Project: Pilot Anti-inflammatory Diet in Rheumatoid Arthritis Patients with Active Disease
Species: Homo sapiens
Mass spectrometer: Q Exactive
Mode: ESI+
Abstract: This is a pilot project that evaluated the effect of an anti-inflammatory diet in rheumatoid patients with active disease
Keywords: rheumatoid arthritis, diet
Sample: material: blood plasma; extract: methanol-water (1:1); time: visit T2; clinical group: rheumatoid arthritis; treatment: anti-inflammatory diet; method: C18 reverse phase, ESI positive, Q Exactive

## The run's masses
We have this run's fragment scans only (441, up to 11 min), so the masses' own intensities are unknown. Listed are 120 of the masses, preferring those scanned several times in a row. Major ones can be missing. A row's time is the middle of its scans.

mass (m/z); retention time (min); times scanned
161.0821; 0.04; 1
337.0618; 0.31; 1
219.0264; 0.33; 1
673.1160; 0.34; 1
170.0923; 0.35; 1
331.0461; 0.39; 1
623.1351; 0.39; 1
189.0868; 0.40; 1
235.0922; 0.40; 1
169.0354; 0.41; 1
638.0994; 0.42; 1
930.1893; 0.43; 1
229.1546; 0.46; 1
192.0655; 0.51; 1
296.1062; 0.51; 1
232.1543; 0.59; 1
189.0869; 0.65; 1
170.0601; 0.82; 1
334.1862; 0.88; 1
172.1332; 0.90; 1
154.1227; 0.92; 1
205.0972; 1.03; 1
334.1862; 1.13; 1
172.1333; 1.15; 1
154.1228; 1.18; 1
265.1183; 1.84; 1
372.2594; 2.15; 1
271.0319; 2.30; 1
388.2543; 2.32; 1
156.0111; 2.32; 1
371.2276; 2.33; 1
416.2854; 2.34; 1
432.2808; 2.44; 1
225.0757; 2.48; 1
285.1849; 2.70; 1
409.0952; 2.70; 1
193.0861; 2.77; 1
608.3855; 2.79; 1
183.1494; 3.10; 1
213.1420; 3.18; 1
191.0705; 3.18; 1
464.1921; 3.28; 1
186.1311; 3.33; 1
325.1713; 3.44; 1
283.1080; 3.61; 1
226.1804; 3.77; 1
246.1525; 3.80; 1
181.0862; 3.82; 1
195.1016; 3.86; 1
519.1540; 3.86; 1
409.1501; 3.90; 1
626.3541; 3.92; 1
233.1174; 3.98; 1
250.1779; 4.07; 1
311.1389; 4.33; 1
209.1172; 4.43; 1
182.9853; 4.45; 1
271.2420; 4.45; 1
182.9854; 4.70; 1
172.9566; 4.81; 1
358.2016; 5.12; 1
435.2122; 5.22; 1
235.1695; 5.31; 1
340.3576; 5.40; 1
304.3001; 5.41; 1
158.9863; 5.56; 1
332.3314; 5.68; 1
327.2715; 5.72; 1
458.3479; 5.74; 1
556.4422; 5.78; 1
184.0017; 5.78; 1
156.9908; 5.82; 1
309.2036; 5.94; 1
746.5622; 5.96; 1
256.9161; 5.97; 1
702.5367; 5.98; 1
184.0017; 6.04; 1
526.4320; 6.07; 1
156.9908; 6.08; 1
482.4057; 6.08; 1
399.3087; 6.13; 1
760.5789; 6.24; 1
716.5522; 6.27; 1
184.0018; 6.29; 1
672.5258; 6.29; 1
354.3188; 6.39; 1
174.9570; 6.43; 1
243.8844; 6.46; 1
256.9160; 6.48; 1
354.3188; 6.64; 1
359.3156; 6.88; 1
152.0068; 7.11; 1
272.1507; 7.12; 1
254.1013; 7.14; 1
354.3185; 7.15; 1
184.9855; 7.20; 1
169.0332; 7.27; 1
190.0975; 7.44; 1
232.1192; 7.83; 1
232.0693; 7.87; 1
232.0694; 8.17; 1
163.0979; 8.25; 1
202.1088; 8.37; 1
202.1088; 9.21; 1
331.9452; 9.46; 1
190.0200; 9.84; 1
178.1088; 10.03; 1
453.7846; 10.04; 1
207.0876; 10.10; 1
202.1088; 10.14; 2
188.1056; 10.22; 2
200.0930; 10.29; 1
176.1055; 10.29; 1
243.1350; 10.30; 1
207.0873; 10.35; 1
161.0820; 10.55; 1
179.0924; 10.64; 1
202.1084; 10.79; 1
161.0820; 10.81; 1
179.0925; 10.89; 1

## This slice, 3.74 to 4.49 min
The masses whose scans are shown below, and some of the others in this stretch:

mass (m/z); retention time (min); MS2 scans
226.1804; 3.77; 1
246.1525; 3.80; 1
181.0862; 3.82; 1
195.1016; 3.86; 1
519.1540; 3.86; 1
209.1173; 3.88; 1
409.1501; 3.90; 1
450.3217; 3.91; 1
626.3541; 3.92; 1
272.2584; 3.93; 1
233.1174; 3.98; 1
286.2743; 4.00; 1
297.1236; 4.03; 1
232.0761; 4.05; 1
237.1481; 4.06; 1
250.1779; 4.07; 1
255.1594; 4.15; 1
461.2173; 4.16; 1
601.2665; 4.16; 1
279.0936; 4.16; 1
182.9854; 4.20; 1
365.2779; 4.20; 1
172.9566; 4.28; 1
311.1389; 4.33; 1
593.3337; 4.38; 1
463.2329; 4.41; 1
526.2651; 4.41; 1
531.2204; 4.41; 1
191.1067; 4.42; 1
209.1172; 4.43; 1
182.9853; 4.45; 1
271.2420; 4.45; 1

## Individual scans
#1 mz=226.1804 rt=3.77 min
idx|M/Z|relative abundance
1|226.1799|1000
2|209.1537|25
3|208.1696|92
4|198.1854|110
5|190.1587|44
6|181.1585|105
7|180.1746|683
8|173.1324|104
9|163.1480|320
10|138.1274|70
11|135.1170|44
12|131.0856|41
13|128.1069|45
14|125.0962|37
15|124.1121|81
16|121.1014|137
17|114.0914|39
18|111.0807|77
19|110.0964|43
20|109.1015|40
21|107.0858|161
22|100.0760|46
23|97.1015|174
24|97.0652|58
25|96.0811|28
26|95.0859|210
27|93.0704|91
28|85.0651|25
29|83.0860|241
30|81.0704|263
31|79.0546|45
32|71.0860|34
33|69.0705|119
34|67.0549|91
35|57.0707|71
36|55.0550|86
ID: Ion formula C13H24NO2+; adduct and structure open.
Possible structures (probability):
13-amino-13-oxotridecanoic acid, NC(=O)CCCCCCCCCCCC(=O)O as [M+H-H2O]+ (in silico), p=9%
azacyclotetradecane-2,14-dione, O=C1CCCCCCCCCCCC(=O)N1 as [M+H]+, p=3%
12-(methylamino)-12-oxododecanoic acid, CNC(=O)CCCCCCCCCCC(=O)O as [M+H-H2O]+, p=3%
not listed, p=85%

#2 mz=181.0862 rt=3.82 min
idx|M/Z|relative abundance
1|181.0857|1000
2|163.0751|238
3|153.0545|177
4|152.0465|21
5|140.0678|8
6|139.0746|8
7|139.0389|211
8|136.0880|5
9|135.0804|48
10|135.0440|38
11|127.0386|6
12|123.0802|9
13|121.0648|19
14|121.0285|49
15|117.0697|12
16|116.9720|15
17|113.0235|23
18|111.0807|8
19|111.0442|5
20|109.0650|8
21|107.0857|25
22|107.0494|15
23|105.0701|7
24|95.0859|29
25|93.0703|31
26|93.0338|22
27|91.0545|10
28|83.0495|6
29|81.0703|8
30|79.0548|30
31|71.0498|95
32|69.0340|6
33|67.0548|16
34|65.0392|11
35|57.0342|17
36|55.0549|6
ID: C10H13O3+; most likely C10H12O3 as [M+H]+. No structure assigned.
Possible structures for C10H12O3 [M+H]+ (probability):
1-(2,4-Dihydroxyphenyl)-1-butanone, CCCC(=O)c1ccc(O)cc1O, p=7%
4-hydroxy-6-[(E)-pent-1-enyl]pyran-2-one, CCCC=Cc1cc(O)cc(=O)o1, p=5%
not listed, p=88%

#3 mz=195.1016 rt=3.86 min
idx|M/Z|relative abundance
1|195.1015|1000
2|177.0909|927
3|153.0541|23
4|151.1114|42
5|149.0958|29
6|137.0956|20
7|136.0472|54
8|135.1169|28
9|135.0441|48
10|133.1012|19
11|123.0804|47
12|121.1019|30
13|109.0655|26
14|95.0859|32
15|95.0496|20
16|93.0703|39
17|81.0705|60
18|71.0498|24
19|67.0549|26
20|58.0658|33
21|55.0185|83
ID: Neutral losses: H2O to 177.0909. C11H15O3+; most likely C11H14O3 as [M+H]+. No structure assigned.
Possible structures for C11H14O3 [M+H]+ (probability):
CCCc1cc(C)c(C=CC(=O)O)o1 (in silico), p=9%
Auxofuran, CCCc1coc2c1C(O)CCC2=O, p=7%
not listed, p=84%

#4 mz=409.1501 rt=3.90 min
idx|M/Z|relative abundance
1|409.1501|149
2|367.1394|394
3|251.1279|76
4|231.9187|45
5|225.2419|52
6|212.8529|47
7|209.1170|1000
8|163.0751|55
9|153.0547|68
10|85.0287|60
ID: Neutral losses: C2H2O to 367.1394. Low-mass fragments fit 153.0547 C8H9O3+, 85.0287 C4H5O2+. Ranked ion formulas (unconfirmed): C20H25O9+, score 0.72.

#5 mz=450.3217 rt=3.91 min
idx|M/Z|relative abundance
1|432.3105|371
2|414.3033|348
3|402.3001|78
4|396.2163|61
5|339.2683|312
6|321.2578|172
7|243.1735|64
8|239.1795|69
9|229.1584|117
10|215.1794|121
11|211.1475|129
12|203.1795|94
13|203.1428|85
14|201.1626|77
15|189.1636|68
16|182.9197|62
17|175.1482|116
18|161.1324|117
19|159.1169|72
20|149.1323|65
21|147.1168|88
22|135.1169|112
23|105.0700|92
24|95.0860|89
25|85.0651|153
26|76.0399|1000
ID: Neutral losses: H2O to 432.3105. [M+H]+ of C26H43NO5; probably Glycoursodeoxycholic acid, CC(CCC(=O)NCC(=O)O)C1CCC2C3C(O)CC4CC(O)CCC4(C)C3CCC12C or a near isomer. Class: Steroids and steroid derivatives.

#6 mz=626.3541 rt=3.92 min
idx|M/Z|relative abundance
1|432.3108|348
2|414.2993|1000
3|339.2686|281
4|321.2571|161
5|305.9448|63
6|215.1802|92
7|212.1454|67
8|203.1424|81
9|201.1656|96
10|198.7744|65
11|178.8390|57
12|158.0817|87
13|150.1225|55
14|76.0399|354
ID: C32H52NO11+; most likely C32H51NO11 as [M+H]+. No structure assigned. Class: Steroids and steroid derivatives.
Possible structures for C32H51NO11 [M+H]+ (probability):
Glycochenodeoxycholic acid 3-glucuronide, CC(CCC(=O)NCC(=O)O)C1CCC2C3C(O)CC4CC(OC5OC(C(=O)O)C(O)C(O)C5O)CCC4(C)C3CCC12C, p=24%
CC(CCC(=O)NCC(=O)O)C1CCC2C3CCC4CC(OC5OC(C(=O)O)C(O)C(O)C5O)CCC4(C)C3CC(O)C12C (in silico), p=11%
not listed, p=65%

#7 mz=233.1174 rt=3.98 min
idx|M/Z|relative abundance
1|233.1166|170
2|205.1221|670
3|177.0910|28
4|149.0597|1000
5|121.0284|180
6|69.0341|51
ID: Ion formula C14H17O3+; adduct and structure open. Class: Organooxygen compounds.

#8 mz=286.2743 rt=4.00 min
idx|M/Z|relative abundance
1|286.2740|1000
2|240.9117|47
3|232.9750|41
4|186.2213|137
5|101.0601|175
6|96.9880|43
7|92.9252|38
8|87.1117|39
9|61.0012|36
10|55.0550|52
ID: Ion formula C17H36NO2+; adduct and structure open. This scan alone may not settle the call.

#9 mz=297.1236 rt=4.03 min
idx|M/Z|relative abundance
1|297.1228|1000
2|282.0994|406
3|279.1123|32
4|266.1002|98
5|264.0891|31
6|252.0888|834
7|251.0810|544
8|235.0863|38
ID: C17H16N2O3, seen as [M+H]+. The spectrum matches 1-(Methylamino)-4-(2-hydroxyethylamino)anthraquinone, CNc1ccc(NCCO)c2c1C(=O)c1ccccc1C2=O (MSI level 2).

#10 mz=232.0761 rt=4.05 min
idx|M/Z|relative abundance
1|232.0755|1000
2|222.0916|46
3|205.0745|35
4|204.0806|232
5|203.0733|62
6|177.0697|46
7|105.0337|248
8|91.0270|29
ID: Ion formula C16H10NO+; adduct and structure open. Class: Benzene and substituted derivatives.

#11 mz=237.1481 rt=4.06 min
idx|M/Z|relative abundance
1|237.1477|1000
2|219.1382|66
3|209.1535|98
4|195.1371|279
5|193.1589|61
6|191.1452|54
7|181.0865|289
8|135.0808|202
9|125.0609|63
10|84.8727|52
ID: Ion formula C14H21O3+; adduct and structure open.
Possible structures for C14H22O4 [M+H-H2O]+ (probability):
CCCCCc1oc(C(O)CC(=O)O)c(C)c1C (in silico), p=13%
CCCCCc1oc(CCC(=O)O)c(CO)c1C (in silico), p=3%
not listed, p=84%

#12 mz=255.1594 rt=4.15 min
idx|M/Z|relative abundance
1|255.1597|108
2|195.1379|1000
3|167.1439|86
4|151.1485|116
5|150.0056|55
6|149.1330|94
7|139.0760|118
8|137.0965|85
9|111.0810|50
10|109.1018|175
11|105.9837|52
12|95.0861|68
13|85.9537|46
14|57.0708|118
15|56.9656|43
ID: Neutral losses: C2H4O2 to 195.1379, C6H10O4 to 109.1018. C14H23O4+; most likely C14H22O4 as [M+H]+. No structure assigned.

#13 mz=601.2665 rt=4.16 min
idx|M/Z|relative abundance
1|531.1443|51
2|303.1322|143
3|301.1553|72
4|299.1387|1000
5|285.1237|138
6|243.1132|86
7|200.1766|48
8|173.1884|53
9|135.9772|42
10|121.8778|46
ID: C33H37N4O7+; most likely C33H36N4O7 as [M+H]+. No structure assigned. Class: Tetrapyrroles and derivatives.

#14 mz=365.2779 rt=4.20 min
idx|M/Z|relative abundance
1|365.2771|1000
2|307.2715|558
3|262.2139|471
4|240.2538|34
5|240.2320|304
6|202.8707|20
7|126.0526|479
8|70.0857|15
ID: Lauramidopropyl betaine, CCCCCCCCCCCC(=O)NCCC[N+](C)(C)CC(=O)[O-] or a close isomer (C19H38N2O3, [M+Na]+). Class: Carboxylic acids and derivatives.

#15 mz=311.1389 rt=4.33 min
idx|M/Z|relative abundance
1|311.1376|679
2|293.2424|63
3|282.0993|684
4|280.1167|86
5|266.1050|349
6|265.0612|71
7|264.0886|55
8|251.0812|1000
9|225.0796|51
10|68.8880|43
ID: [M+H]+ of C18H18N2O3; best candidate, uncertain: 1-(ethylamino)-4-(2-hydroxyethylamino)anthracene-9,10-dione, CCNc1ccc(NCCO)c2c1C(=O)c1ccccc1C2=O. Class: Anthracenes.
Possible structures for C18H18N2O3 [M+H]+ (probability):
1-(ethylamino)-4-(2-hydroxyethylamino)anthracene-9,10-dione, CCNc1ccc(NCCO)c2c1C(=O)c1ccccc1C2=O, p=67%
not listed, p=33%

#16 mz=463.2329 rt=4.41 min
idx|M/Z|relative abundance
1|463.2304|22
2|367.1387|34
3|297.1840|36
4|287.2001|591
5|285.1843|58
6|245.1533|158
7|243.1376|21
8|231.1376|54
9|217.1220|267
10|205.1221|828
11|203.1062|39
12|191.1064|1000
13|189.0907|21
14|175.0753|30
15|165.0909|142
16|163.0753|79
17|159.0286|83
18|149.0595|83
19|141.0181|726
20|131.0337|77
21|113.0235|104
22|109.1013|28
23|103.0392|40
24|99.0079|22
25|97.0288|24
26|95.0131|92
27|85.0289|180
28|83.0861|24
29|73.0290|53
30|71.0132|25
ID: Ion formula C25H35O8+; adduct and structure open.

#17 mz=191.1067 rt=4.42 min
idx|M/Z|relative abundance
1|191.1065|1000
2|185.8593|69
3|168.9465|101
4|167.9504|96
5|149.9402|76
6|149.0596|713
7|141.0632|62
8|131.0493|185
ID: Ion formula C12H15O2+; adduct and structure open. Another ion of the same compound would help confirm this.

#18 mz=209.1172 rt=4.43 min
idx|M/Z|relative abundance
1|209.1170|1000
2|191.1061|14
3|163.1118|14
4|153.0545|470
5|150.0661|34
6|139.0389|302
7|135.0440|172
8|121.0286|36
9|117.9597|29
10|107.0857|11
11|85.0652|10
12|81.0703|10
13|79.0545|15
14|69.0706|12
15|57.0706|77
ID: Ion formula C12H17O3+; adduct and structure open.

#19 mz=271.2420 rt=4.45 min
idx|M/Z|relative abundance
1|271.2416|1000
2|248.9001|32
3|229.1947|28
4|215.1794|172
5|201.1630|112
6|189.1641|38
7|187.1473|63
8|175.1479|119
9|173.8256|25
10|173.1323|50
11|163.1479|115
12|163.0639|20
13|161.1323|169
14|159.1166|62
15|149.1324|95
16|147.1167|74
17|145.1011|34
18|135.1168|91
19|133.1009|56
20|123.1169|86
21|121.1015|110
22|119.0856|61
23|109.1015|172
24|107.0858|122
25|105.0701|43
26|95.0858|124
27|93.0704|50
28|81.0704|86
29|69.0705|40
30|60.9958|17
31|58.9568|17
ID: Ion formula C20H31+; adduct and structure open.

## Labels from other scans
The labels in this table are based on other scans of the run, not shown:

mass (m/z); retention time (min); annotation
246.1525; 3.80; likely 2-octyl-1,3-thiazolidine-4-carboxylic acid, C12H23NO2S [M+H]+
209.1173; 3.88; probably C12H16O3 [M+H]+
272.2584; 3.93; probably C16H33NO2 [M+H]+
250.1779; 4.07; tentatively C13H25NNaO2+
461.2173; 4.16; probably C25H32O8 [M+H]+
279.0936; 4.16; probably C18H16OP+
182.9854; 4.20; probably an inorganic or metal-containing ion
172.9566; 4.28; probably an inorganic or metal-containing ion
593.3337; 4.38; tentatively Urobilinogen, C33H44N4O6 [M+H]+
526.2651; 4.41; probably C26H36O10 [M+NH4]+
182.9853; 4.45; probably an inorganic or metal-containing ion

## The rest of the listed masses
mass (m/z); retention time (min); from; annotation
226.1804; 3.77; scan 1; C13H24NO2+
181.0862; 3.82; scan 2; probably C10H12O3 [M+H]+
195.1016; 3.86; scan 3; probably C11H14O3 [M+H]+
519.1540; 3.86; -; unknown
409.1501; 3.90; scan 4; unknown
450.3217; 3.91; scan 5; likely Glycoursodeoxycholic acid or an isomer, C26H43NO5 [M+H]+
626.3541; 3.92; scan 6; probably C32H51NO11 [M+H]+
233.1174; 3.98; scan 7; C14H17O3+
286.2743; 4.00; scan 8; probably C17H36NO2+
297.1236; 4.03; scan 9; putatively 1-(Methylamino)-4-(2-hydroxyethylamino)anthraquinone, C17H16N2O3 [M+H]+
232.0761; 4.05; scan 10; C16H10NO+
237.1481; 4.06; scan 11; C14H21O3+
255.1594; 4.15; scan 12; probably C14H22O4 [M+H]+
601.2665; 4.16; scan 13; probably C33H36N4O7 [M+H]+
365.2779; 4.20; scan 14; Lauramidopropyl betaine or an isomer, C19H38N2O3 [M+Na]+, usually a lab contaminant
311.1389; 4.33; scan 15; tentatively 1-(ethylamino)-4-(2-hydroxyethylamino)anthracene-9,10-dione, C18H18N2O3 [M+H]+
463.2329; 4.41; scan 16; C25H35O8+
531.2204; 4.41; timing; probably [M+Na]+ of the molecule that gives 526.2651 (C26H36O10)
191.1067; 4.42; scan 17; probably C12H15O2+
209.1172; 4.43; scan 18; C12H17O3+
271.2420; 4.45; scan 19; C20H31+

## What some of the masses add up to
- At 4.41 min, 2 masses probably come from one molecule, C26H36O10: 526.2651 [M+NH4]+ and 531.2204 [M+Na]+.